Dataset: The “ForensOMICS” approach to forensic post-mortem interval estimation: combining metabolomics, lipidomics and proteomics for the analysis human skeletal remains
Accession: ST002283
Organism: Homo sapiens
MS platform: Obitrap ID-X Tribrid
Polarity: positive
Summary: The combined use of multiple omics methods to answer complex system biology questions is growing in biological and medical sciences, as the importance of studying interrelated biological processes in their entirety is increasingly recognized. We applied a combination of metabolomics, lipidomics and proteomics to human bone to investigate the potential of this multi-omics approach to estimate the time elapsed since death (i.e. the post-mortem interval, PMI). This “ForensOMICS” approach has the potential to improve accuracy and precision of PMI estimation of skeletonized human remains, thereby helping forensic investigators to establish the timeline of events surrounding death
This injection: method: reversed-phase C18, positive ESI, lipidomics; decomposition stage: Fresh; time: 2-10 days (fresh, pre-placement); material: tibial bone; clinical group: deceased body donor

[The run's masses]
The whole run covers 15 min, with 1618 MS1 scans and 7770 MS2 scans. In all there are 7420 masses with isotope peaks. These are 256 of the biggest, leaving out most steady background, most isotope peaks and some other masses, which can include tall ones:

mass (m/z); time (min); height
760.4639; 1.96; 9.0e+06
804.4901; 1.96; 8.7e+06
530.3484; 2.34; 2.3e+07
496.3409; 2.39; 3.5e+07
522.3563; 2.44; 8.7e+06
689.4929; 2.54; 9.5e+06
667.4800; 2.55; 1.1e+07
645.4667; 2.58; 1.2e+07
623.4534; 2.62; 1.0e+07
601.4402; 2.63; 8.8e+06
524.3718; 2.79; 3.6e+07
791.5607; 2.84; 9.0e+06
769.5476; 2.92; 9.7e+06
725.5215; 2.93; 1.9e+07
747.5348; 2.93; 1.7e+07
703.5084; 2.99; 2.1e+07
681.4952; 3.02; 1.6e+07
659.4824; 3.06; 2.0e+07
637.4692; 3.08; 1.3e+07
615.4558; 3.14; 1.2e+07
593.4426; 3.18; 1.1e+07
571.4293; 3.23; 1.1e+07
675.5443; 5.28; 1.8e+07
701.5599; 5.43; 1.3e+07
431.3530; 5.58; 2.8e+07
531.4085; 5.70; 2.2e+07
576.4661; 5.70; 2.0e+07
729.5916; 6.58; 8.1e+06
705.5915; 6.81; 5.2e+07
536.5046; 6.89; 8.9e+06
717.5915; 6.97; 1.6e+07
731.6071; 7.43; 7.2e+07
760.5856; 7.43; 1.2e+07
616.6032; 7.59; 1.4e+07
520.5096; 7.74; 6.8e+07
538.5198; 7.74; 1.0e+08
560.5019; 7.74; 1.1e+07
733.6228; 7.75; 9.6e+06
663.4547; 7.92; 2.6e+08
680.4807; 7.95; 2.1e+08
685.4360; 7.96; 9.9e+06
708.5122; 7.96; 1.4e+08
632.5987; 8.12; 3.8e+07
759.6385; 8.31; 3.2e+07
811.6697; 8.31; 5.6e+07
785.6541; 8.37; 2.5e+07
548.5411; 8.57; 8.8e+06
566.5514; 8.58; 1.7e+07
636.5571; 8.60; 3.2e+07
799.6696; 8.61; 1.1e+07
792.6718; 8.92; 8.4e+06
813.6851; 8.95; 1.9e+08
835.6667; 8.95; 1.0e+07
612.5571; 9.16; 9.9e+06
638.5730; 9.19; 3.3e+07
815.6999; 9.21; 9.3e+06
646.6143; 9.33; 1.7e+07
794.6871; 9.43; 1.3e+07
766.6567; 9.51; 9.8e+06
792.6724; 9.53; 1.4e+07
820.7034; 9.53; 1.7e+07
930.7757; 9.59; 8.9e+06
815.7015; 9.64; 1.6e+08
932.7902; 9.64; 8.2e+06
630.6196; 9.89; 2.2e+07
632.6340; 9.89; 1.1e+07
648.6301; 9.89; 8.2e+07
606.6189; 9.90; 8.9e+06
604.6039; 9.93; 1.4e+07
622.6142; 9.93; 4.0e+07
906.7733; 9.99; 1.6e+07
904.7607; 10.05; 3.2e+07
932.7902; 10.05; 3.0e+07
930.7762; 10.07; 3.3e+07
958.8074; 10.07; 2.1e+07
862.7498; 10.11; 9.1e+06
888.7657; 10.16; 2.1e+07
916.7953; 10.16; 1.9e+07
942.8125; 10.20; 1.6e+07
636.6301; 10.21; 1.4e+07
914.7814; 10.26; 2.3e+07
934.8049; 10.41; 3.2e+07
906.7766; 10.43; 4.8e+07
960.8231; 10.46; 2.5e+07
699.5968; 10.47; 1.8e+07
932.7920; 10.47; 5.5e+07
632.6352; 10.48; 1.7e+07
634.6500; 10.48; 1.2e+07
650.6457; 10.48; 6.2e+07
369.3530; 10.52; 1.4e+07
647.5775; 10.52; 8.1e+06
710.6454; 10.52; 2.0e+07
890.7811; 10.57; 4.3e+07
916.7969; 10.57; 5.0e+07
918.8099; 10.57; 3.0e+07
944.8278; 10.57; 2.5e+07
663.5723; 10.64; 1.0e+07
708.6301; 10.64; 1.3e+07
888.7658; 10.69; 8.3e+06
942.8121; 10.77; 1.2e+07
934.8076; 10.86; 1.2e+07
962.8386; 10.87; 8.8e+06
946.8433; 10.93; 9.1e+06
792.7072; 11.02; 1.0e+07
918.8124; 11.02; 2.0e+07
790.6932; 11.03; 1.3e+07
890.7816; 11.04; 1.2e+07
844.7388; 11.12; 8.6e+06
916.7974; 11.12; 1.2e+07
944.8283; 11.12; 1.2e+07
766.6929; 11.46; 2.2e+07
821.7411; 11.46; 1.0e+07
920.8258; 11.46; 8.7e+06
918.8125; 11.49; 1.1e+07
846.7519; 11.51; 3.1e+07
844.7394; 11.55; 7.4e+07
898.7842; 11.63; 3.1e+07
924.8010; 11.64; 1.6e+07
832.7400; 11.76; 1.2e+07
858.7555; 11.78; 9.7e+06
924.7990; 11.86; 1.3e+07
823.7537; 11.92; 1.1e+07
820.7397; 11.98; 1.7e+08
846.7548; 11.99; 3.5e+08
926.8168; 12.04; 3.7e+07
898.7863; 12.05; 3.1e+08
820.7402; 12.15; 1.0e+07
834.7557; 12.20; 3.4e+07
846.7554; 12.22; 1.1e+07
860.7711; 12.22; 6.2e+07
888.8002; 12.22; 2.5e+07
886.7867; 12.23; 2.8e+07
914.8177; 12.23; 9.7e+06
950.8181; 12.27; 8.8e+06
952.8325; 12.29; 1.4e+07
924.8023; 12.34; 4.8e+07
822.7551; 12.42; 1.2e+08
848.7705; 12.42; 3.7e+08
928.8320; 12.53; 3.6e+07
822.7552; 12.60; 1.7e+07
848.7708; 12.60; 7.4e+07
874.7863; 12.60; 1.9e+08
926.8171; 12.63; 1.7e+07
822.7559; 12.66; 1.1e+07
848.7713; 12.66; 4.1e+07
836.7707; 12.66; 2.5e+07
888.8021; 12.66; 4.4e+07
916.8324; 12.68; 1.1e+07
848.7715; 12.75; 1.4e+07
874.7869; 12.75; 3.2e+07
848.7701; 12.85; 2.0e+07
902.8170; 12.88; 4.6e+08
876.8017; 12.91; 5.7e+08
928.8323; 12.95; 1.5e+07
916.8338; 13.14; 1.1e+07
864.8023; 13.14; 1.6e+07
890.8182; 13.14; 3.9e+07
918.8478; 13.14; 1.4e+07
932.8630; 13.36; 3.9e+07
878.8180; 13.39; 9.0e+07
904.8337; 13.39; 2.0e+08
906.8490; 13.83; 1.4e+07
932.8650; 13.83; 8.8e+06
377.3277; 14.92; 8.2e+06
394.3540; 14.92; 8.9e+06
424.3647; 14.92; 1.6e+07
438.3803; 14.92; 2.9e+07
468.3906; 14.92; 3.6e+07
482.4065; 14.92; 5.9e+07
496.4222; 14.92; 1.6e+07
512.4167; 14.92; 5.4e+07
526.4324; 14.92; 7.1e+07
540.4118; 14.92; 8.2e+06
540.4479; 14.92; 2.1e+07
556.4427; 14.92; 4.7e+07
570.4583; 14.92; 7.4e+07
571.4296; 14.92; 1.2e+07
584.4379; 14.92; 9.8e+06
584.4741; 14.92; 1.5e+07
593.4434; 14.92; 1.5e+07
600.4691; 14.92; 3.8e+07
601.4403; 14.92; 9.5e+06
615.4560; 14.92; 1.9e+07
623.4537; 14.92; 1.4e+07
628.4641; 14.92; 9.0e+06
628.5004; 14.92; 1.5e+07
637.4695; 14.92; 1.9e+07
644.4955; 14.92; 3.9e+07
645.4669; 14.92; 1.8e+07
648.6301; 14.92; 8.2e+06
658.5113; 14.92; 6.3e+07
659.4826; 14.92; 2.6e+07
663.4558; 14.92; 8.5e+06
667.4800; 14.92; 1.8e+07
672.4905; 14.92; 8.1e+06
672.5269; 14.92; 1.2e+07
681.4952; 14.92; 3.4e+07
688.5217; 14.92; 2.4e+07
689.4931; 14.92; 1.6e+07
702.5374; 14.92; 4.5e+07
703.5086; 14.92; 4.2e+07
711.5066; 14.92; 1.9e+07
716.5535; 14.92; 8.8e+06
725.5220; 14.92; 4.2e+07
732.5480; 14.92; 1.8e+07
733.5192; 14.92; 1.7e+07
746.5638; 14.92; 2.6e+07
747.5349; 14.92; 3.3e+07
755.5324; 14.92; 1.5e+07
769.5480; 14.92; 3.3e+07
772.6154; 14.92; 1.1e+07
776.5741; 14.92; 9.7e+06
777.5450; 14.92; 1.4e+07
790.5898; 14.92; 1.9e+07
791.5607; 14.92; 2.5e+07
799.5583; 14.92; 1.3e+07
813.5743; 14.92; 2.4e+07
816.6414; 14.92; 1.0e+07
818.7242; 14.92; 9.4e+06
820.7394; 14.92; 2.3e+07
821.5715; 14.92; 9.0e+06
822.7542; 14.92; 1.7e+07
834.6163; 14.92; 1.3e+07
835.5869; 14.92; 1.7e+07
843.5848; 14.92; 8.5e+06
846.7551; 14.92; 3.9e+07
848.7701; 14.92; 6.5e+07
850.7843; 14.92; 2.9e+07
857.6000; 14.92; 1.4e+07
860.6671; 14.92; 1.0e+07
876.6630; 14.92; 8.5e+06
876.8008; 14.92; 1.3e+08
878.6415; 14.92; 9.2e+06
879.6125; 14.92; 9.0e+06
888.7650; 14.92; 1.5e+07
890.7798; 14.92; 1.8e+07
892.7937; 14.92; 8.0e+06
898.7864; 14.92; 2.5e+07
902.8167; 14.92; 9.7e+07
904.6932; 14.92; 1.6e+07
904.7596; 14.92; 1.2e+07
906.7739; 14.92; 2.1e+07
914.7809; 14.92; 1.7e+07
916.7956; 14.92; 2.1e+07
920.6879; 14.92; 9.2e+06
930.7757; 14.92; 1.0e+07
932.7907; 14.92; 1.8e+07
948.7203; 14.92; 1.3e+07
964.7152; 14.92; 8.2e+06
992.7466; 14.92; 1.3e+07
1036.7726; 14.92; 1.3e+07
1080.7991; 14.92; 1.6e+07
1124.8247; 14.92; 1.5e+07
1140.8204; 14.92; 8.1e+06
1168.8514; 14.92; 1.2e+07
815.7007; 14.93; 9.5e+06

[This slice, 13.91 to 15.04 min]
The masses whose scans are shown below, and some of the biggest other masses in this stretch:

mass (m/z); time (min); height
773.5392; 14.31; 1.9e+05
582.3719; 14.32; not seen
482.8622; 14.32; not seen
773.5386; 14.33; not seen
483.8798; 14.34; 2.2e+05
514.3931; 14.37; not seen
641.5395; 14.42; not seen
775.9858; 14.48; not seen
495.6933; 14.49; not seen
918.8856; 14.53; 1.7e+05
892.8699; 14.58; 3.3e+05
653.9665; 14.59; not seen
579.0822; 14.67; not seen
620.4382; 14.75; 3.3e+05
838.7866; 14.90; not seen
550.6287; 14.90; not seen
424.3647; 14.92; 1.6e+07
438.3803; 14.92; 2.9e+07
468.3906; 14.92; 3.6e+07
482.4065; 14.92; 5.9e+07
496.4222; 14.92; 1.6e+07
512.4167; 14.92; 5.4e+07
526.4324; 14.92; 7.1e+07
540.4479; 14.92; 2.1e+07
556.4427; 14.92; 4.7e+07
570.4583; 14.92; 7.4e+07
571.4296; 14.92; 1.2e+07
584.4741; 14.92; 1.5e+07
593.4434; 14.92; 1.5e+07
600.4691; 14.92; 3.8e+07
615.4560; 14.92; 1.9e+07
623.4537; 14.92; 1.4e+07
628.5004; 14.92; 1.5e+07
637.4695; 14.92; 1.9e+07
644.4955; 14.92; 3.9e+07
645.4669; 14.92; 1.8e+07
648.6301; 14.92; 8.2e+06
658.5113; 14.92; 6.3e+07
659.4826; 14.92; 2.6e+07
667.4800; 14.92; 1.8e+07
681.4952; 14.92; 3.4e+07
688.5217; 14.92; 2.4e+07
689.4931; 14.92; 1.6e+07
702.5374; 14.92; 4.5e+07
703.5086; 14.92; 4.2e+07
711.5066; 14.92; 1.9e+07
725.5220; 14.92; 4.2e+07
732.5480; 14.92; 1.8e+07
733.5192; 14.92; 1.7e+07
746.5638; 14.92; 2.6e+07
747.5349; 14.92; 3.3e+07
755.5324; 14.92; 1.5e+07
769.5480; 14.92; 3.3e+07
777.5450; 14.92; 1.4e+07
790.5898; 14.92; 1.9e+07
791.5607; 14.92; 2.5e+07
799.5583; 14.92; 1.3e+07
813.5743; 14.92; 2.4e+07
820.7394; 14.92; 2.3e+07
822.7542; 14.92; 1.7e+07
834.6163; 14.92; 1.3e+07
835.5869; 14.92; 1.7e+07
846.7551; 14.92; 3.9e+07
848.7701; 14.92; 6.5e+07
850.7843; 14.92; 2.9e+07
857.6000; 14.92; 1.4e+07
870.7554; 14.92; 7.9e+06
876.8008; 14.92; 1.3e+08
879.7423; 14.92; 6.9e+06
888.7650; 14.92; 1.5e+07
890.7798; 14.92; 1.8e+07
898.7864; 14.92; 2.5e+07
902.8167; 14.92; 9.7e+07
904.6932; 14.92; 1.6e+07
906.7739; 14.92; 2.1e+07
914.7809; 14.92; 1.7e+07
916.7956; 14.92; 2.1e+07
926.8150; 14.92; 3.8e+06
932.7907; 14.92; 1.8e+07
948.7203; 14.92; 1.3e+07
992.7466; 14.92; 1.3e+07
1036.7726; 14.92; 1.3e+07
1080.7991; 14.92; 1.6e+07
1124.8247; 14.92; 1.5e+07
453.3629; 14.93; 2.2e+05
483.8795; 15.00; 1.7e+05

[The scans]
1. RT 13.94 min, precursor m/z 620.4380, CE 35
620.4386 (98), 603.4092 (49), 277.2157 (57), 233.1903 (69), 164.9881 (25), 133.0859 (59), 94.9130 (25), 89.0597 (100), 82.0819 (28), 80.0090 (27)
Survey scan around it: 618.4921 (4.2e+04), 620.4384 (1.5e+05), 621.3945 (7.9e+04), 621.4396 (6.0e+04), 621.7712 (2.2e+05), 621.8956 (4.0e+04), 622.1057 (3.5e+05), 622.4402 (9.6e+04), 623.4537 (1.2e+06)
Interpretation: Likely formula C32H58O10 ([M+NH4]+, ion C32H62NO10+). Confidence 0.91.
Fragment ions:
- 620.4386 C32H62NO10+ precursor
- 603.4092 C32H59O10+
- 277.2157 C18H29O2+
- 233.1903 C16H25O+
- 89.0597 C4H9O2+
Chance of each structure for C32H58O10 [M+NH4]+:
- Igepal CA, CC(C)(C)CC(C)(C)c1ccc(OCCOCCOCCOCCOCCOCCOCCOCCOCCO)cc1 (0.28)
- CCCCCCCCc1ccc(OCCOCCOCCOCCOCCOCCOCCOCCOCCO)cc1 (0.17)
- CCCCCCCCc1ccccc1OCCOCCOCCOCCOCCOCCOCCOCCOCCO (0.03)
- other (0.52)

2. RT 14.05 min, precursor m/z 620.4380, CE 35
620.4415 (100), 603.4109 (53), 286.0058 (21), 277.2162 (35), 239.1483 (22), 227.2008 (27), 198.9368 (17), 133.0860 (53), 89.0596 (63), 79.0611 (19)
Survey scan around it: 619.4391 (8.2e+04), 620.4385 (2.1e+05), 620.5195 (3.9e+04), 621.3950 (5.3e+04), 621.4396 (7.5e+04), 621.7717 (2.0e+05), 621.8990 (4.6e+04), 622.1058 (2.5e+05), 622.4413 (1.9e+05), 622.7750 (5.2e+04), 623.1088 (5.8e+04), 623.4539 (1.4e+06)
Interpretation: Precursor loses NH3 to 603.4109. By mass alone: 89.0596 C4H9O2+. Possible markers: 89.0596 (polyethylene glycol unit). Formula: undetermined. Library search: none.

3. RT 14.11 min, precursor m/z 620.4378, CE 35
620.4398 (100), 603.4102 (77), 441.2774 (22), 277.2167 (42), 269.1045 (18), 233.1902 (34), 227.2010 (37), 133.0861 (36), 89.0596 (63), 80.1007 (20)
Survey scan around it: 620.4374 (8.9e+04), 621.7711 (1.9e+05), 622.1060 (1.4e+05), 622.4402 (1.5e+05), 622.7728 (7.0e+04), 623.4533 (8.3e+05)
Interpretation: The ion is C32H62NO10+. Confidence 0.97.
Fragment ions:
- 620.4398 C32H62NO10+ precursor
- 603.4102 C32H59O10+
- 277.2167 C18H29O2+
- 269.1045 C16H15NO3+•
- 233.1902 C16H25O+
- 227.2010 C14H27O2+
- 89.0596 C4H9O2+

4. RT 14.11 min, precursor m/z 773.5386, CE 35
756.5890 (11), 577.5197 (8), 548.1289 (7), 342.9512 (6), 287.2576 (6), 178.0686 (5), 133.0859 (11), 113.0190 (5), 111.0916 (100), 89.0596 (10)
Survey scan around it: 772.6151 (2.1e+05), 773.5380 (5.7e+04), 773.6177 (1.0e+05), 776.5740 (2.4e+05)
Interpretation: By mass alone: 111.0916 C6H11N2+, 89.0596 C4H9O2+. Formula: undetermined. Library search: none. The spectrum may be mixed.

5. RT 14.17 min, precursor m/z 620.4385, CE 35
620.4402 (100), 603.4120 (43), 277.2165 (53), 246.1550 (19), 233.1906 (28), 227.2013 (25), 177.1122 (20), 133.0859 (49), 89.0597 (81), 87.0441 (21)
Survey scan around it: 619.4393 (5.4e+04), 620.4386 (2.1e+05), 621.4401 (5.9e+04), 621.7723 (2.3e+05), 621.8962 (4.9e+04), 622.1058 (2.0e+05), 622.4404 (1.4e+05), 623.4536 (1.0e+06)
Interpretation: The ion is C32H62NO10+. Confidence 0.97.
Fragment ions:
- 620.4402 C32H62NO10+ precursor
- 603.4120 C32H59O10+
- 277.2165 C18H29O2+
- 233.1906 C16H25O+
- 227.2013 C14H27O2+
- 177.1122 C8H17O4+
- 89.0597 C4H9O2+
- 87.0441 C4H7O2+

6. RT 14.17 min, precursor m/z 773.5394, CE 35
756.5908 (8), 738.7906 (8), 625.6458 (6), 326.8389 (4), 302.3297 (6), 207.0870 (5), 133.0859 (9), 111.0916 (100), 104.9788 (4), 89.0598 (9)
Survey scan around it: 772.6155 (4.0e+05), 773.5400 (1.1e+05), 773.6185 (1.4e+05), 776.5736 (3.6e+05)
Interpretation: By mass alone: 111.0916 C6H11N2+, 89.0598 C4H9O2+. Formula: undetermined. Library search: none. The spectrum may be mixed.

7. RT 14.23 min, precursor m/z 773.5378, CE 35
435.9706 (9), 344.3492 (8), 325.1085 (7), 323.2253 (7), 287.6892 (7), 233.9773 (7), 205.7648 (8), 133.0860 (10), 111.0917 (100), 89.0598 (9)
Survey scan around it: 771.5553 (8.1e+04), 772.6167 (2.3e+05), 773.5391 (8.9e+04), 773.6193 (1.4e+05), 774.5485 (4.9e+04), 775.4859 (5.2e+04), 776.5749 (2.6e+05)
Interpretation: By mass alone: 111.0917 C6H11N2+, 89.0598 C4H9O2+. Formula: undetermined. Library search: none. The spectrum may be mixed.

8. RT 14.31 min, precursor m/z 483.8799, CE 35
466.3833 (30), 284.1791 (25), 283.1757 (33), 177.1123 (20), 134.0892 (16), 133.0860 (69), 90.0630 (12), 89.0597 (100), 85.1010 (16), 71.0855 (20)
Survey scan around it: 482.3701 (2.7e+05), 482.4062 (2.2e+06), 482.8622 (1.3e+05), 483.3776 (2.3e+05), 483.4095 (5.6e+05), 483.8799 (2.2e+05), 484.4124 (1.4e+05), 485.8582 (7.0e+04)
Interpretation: By mass alone: 89.0597 C4H9O2+, 85.1010 C6H13+, 71.0855 C5H11+. Possible markers: 89.0597 (polyethylene glycol unit). Formula: undetermined. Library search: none. The spectrum may be mixed.

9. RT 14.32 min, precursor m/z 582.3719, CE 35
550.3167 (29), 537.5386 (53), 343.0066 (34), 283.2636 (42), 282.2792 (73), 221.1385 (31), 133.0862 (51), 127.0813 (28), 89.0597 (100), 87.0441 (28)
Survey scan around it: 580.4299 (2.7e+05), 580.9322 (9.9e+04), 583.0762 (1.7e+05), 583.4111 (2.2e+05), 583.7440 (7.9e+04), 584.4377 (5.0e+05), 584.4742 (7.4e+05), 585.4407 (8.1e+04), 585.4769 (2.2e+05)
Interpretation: By mass alone: 89.0597 C4H9O2+, 87.0441 C4H7O2+. Possible markers: 89.0597 (polyethylene glycol unit). Formula: undetermined. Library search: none.

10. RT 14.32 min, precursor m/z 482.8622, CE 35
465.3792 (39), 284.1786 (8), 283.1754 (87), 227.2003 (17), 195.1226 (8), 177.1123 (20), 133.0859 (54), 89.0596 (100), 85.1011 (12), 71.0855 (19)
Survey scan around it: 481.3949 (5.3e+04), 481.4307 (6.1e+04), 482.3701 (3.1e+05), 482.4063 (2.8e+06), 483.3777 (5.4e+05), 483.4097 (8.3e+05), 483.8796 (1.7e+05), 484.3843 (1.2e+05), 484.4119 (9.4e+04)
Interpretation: By mass alone: 89.0596 C4H9O2+, 85.1011 C6H13+, 71.0855 C5H11+. Possible markers: 89.0596 (polyethylene glycol unit). Formula: undetermined. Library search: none.

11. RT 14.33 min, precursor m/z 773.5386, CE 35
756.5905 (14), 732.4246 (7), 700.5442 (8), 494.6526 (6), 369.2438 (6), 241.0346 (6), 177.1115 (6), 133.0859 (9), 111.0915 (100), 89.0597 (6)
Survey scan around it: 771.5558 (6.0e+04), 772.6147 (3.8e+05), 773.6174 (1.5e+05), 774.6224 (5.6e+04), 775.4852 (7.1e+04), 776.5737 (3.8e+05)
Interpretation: By mass alone: 111.0915 C6H11N2+, 89.0597 C4H9O2+. Formula: undetermined. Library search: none.

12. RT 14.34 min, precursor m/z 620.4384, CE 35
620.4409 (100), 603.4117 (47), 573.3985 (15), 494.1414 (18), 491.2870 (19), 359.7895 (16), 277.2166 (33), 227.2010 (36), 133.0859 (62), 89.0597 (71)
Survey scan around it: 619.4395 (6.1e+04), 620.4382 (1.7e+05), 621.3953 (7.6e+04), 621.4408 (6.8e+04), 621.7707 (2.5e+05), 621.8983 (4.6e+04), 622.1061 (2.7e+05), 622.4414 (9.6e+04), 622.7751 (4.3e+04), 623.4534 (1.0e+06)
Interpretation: Precursor loses NH3 to 603.4117. By mass alone: 89.0597 C4H9O2+. Possible markers: 89.0597 (polyethylene glycol unit). Formula: undetermined. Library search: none.

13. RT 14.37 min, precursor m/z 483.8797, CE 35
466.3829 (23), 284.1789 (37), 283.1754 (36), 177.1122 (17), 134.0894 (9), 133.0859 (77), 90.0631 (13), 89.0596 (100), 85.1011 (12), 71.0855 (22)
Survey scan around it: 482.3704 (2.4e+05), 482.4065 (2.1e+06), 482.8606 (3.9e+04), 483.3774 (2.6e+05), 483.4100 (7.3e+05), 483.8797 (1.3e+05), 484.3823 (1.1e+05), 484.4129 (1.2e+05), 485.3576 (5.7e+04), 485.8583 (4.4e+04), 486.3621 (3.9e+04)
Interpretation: By mass alone: 89.0596 C4H9O2+, 85.1011 C6H13+, 71.0855 C5H11+. Possible markers: 89.0596 (polyethylene glycol unit). Formula: undetermined. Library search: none. The spectrum may be mixed.

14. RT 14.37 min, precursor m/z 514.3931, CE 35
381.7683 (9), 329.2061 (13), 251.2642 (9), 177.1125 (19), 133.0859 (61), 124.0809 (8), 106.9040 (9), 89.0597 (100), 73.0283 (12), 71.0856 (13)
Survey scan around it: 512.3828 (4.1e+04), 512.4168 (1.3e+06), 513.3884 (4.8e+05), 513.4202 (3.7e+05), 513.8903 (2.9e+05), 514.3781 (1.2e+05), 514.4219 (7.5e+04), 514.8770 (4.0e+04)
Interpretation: Likely formula C25H52O9 ([M+NH4]+, ion C25H56NO9+). This scan alone may not settle the call. Confidence 0.77.
Fragment ions:
- 177.1125 C8H17O4+
- 89.0597 C4H9O2+
- 73.0283 C3H5O2+
- 71.0856 C5H11+
Chance of each structure for C25H52O9 [M+NH4]+:
- CCCCCCCCCOCCOCCOCCOCCOCCOCCOCCOCCO (0.33)
- other (0.67)

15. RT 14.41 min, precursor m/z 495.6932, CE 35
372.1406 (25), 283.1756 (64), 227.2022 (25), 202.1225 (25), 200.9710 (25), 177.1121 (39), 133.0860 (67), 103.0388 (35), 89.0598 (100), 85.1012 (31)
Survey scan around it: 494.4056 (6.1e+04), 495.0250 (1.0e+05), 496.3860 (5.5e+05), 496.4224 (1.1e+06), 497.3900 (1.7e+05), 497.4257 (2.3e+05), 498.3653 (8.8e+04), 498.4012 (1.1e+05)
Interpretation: By mass alone: 103.0388 C4H7O3+, 89.0598 C4H9O2+, 85.1012 C6H13+. Possible markers: 89.0598 (polyethylene glycol unit). Formula: undetermined. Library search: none.

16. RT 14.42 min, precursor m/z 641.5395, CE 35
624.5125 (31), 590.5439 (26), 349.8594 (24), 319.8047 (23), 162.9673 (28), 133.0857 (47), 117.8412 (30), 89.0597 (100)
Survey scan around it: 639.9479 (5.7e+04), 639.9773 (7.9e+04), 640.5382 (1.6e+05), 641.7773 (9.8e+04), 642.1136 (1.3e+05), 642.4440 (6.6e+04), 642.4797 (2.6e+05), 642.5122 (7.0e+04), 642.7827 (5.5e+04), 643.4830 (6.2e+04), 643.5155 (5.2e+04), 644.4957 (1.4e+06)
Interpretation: Likely inorganic or metal-containing ion. Confidence 0.65.

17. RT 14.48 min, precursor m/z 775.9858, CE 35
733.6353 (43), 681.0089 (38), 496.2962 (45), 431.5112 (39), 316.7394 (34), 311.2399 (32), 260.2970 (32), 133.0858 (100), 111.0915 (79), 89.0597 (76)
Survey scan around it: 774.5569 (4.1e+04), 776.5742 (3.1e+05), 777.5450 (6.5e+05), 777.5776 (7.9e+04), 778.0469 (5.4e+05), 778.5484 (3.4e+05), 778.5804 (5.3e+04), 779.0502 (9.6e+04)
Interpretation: By mass alone: 111.0915 C6H11N2+, 89.0597 C4H9O2+. Possible markers: 89.0597 (polyethylene glycol unit). Formula: undetermined. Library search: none.

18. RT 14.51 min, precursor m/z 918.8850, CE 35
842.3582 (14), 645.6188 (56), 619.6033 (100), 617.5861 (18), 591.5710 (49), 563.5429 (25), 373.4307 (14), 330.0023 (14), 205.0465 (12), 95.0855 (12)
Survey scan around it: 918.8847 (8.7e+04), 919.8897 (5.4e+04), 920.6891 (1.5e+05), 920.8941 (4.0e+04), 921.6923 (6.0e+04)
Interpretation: Best ion formula, uncertain: C59H116NO5+.
Fragment ions:
- 645.6188 C43H81O3+
- 619.6033 C41H79O3+
- 617.5861 C41H77O3+
- 591.5710 C39H75O3+
- 95.0855 C7H11+

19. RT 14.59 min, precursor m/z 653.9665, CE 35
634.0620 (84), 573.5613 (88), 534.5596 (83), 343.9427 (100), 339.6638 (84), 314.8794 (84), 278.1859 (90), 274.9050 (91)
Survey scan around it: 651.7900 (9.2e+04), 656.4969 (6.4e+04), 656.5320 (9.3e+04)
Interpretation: Likely inorganic or metal-containing ion. Confidence 0.65.

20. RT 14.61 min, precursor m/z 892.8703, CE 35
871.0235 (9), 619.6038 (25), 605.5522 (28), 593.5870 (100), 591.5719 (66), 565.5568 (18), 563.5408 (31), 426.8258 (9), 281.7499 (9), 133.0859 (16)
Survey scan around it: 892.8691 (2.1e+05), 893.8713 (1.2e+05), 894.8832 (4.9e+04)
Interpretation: Best ion formula, uncertain: C57H114NO5+.
Fragment ions:
- 619.6038 C41H79O3+
- 593.5870 C39H77O3+
- 591.5719 C39H75O3+
- 565.5568 C37H73O3+
- 563.5408 C37H71O3+

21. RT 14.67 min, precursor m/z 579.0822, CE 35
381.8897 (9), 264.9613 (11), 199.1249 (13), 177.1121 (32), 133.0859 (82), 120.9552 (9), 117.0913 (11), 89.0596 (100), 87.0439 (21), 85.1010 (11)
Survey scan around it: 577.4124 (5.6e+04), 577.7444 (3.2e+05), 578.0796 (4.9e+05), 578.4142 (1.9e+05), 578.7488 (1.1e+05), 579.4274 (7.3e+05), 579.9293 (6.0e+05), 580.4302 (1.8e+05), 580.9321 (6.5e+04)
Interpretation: By mass alone: 117.0913 C6H13O2+, 89.0596 C4H9O2+, 87.0439 C4H7O2+, 85.1010 C6H13+. Possible markers: 89.0596 (polyethylene glycol unit). Formula: undetermined. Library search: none.

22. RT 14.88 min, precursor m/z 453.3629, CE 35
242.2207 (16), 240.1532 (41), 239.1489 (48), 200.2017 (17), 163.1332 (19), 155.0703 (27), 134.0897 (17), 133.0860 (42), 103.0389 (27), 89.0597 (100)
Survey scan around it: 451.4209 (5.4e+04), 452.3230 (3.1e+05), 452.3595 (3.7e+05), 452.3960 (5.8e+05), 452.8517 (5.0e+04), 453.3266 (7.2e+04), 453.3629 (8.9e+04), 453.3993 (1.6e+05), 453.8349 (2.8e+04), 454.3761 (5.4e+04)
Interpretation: By mass alone: 163.1332 C8H19O3+, 155.0703 C8H11O3+, 103.0389 C4H7O3+, 89.0597 C4H9O2+. Possible markers: 89.0597 (polyethylene glycol unit). Formula: undetermined. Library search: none. The spectrum may be mixed.

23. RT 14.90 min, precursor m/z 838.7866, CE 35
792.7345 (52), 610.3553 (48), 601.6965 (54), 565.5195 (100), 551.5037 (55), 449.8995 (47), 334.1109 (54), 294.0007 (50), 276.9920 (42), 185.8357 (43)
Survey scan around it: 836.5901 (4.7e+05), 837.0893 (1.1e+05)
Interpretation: Lipid: TG 49:0 (C52H100O6, [M+NH4]+).
Fragment ions:
- 565.5195 C36H69O4+
- 551.5037 C35H67O4+

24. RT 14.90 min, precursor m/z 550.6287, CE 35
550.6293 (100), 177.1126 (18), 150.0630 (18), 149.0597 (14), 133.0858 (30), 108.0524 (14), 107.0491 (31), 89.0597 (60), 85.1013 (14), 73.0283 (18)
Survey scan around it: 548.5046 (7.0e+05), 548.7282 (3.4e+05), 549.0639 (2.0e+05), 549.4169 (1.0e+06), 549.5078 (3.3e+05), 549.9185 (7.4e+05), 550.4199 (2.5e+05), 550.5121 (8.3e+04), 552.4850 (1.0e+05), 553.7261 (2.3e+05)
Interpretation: By mass alone: 107.0491 C7H7O+, 89.0597 C4H9O2+, 85.1013 C6H13+, 73.0283 C3H5O2+. Possible markers: 89.0597 (polyethylene glycol unit). Formula: undetermined. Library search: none.

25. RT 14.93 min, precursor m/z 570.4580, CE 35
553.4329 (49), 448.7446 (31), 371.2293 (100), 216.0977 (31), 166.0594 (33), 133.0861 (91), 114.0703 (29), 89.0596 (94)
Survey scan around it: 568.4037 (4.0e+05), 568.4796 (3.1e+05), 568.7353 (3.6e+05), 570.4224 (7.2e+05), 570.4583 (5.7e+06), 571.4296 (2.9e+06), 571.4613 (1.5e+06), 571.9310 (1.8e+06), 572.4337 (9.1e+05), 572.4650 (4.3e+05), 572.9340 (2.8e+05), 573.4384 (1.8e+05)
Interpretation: Best ion formula, uncertain: C29H64NO9+. Confidence 0.59.
Fragment ions:
- 553.4329 C29H61O9+
- 89.0596 C4H9O2+

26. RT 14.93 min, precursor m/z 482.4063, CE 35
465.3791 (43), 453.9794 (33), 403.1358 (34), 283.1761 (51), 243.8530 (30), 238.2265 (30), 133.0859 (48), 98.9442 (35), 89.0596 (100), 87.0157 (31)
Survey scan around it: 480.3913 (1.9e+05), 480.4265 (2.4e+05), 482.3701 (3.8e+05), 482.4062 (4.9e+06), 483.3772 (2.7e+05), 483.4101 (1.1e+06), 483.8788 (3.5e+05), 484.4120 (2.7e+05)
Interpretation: Likely formula C25H52O7 ([M+NH4]+, ion C25H56NO7+). This scan alone may not settle the call. Confidence 0.93.
Fragment ions:
- 465.3791 C25H53O7+
- 283.1761 C12H27O7+

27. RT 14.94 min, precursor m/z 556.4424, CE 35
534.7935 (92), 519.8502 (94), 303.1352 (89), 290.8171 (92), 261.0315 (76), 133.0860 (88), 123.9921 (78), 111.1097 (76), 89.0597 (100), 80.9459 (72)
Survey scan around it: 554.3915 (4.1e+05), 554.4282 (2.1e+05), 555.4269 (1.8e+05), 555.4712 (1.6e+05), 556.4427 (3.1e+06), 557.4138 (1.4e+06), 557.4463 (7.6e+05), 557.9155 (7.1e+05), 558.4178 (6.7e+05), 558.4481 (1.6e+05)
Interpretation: Likely formula C28H58O9 ([M+NH4]+, ion C28H62NO9+). Much of the strong signal is not assigned to this ion.

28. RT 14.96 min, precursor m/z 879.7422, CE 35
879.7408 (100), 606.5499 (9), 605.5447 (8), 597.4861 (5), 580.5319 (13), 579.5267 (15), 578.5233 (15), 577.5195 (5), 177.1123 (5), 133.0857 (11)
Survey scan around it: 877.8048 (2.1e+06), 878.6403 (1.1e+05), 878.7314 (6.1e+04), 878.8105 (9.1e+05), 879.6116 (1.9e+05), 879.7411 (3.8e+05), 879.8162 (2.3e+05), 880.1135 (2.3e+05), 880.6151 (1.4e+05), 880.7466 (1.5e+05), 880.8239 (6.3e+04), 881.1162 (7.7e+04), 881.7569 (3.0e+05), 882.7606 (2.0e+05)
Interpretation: The ion is C55H100NaO6+. Another ion of the same compound would help confirm this. Confidence 0.98. The spectrum may be mixed.
Fragment ions:
- 879.7408 C55H100NaO6+ precursor
- 577.5195 C37H69O4+

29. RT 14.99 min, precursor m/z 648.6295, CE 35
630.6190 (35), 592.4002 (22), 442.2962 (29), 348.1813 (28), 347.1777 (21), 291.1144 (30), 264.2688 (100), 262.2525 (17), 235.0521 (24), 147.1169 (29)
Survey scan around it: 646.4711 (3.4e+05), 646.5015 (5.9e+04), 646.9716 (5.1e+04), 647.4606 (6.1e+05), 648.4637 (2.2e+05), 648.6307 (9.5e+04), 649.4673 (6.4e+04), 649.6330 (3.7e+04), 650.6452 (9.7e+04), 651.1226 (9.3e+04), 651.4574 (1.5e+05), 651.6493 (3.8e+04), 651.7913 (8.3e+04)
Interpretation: Likely formula C42H81NO3 ([M+H]+, ion C42H82NO3+). The spectrum may be mixed.

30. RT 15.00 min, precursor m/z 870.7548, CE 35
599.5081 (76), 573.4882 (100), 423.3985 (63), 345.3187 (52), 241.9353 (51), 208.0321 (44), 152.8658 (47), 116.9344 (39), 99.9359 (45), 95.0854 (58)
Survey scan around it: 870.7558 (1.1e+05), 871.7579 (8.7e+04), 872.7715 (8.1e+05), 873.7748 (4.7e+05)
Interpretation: The ion is C53H101NNaO6+. Another ion of the same compound would help confirm this.

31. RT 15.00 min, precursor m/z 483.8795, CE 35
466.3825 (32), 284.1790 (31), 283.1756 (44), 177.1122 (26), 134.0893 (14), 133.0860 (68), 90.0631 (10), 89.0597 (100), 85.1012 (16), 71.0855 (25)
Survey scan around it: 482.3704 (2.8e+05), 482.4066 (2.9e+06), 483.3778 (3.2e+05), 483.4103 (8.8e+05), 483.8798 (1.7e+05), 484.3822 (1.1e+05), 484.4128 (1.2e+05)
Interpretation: By mass alone: 89.0597 C4H9O2+, 85.1012 C6H13+, 71.0855 C5H11+. Possible markers: 89.0597 (polyethylene glycol unit). Formula: undetermined. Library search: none. The spectrum may be mixed.

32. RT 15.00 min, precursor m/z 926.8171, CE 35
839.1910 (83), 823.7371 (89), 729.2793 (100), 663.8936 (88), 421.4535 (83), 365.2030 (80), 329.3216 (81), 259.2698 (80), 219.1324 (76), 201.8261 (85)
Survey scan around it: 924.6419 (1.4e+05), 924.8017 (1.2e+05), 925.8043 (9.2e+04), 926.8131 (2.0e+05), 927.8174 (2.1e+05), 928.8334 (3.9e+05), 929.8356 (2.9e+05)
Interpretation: Best ion formula, uncertain: C59H108NO6+. Much of the strong signal is not assigned to this ion.

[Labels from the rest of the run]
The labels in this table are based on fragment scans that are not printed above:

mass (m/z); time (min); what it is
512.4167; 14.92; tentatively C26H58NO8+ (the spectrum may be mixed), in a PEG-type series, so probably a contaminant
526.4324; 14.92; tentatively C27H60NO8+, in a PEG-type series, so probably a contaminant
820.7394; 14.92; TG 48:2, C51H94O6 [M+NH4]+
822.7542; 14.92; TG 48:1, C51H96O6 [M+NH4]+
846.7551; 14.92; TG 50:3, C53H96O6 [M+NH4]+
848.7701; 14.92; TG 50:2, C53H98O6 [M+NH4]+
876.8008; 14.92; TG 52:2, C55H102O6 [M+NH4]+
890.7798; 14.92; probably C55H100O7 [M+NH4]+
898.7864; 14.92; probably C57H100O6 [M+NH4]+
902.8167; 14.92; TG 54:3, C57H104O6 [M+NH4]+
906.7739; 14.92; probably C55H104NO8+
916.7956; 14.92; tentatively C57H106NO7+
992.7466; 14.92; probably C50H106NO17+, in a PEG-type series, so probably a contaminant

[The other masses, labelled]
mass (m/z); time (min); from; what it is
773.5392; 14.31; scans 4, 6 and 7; no label
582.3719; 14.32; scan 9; no label
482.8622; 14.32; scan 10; no label
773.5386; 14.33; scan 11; no label
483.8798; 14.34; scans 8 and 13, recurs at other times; no label (perhaps background, or a peak's tail)
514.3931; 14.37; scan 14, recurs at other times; probably C25H52O9 [M+NH4]+ (not in the survey scan, so doubtful) (perhaps background, or a peak's tail)
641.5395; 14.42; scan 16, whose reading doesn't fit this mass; no label
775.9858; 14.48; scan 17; no label
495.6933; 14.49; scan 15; no label
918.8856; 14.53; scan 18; tentatively C59H116NO5+
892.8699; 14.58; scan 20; tentatively C57H114NO5+
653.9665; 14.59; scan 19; probably an inorganic or metal-containing ion (not in the survey scan, so doubtful)
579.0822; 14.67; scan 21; no label
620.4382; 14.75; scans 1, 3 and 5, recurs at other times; probably C32H58O10 [M+NH4]+ (perhaps background, or a peak's tail)
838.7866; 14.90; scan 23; TG 49:0, C52H100O6 [M+NH4]+ (not in the survey scan, so doubtful)
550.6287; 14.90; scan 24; no label
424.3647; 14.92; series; likely a PEG-type polymer or detergent, in a series 44.026 Da apart in neutral mass
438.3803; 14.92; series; likely a PEG-type polymer or detergent, in a series 44.026 Da apart in neutral mass
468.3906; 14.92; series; likely a PEG-type polymer or detergent, in a series 44.026 Da apart in neutral mass
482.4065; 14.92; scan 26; probably C25H52O7 [M+NH4]+, in a PEG-type series, so probably a contaminant
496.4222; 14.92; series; likely a PEG-type polymer or detergent, in a series 44.026 Da apart in neutral mass
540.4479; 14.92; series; likely a PEG-type polymer or detergent, in a series 44.026 Da apart in neutral mass
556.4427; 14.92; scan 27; probably C28H58O9 [M+NH4]+ (the spectrum may be mixed), in a PEG-type series, so probably a contaminant
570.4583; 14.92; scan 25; tentatively C29H64NO9+, in a PEG-type series, so probably a contaminant
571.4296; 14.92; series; likely a PEG-type polymer or detergent, in a series 44.026 Da apart in neutral mass
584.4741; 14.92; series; likely a PEG-type polymer or detergent, in a series 44.026 Da apart in neutral mass
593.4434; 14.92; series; likely a PEG-type polymer or detergent, in a series 44.026 Da apart in neutral mass
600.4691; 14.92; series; likely a PEG-type polymer or detergent, in a series 44.026 Da apart in neutral mass
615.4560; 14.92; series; likely a PEG-type polymer or detergent, in a series 44.026 Da apart in neutral mass
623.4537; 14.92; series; likely a PEG-type polymer or detergent, in a series 44.026 Da apart in neutral mass
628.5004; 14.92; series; likely a PEG-type polymer or detergent, in a series 44.026 Da apart in neutral mass
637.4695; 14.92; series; likely a PEG-type polymer or detergent, in a series 44.026 Da apart in neutral mass
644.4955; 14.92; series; likely a PEG-type polymer or detergent, in a series 44.026 Da apart in neutral mass
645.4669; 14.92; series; likely a PEG-type polymer or detergent, in a series 44.026 Da apart in neutral mass
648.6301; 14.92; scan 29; probably C42H81NO3 [M+H]+ (the spectrum may be mixed)
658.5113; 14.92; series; likely a PEG-type polymer or detergent, in a series 44.026 Da apart in neutral mass
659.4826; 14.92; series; likely a PEG-type polymer or detergent, in a series 44.026 Da apart in neutral mass
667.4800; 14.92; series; likely a PEG-type polymer or detergent, in a series 44.026 Da apart in neutral mass
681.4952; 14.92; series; likely a PEG-type polymer or detergent, in a series 44.026 Da apart in neutral mass
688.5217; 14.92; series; likely a PEG-type polymer or detergent, in a series 44.026 Da apart in neutral mass
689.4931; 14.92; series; likely a PEG-type polymer or detergent, in a series 44.026 Da apart in neutral mass
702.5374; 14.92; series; likely a PEG-type polymer or detergent, in a series 44.026 Da apart in neutral mass
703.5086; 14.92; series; likely a PEG-type polymer or detergent, in a series 44.026 Da apart in neutral mass
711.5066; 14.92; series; likely a PEG-type polymer or detergent, in a series 44.026 Da apart in neutral mass
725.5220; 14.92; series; likely a PEG-type polymer or detergent, in a series 44.026 Da apart in neutral mass
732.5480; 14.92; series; likely a PEG-type polymer or detergent, in a series 44.026 Da apart in neutral mass
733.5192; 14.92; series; likely a PEG-type polymer or detergent, in a series 44.026 Da apart in neutral mass
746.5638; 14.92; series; likely a PEG-type polymer or detergent, in a series 44.026 Da apart in neutral mass
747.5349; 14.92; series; likely a PEG-type polymer or detergent, in a series 44.026 Da apart in neutral mass
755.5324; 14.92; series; likely a PEG-type polymer or detergent, in a series 44.026 Da apart in neutral mass
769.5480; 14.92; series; likely a PEG-type polymer or detergent, in a series 44.026 Da apart in neutral mass
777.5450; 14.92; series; likely a PEG-type polymer or detergent, in a series 44.026 Da apart in neutral mass
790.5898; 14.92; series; likely a PEG-type polymer or detergent, in a series 44.026 Da apart in neutral mass
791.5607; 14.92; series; likely a PEG-type polymer or detergent, in a series 44.026 Da apart in neutral mass
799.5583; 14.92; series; likely a PEG-type polymer or detergent, in a series 44.026 Da apart in neutral mass
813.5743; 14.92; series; likely a PEG-type polymer or detergent, in a series 44.026 Da apart in neutral mass
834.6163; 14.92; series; likely a PEG-type polymer or detergent, in a series 44.026 Da apart in neutral mass
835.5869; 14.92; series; likely a PEG-type polymer or detergent, in a series 44.026 Da apart in neutral mass
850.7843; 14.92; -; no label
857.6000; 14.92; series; likely a PEG-type polymer or detergent, in a series 44.026 Da apart in neutral mass
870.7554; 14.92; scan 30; probably C53H101NNaO6+
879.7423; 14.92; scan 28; probably C55H100NaO6+ (the spectrum may be mixed)
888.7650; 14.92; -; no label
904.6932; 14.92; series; likely a PEG-type polymer or detergent, in a series 44.026 Da apart in neutral mass
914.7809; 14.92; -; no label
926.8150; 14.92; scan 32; tentatively C59H108NO6+ (the spectrum may be mixed)
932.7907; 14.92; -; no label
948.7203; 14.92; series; likely a PEG-type polymer or detergent, in a series 44.026 Da apart in neutral mass
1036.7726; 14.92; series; likely a PEG-type polymer or detergent, in a series 44.026 Da apart in neutral mass
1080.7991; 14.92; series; likely a PEG-type polymer or detergent, in a series 44.026 Da apart in neutral mass
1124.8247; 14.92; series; likely a PEG-type polymer or detergent, in a series 44.026 Da apart in neutral mass
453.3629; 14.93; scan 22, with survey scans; probably an isotope peak of 452.3597
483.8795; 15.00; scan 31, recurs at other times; no label (perhaps background, or a peak's tail)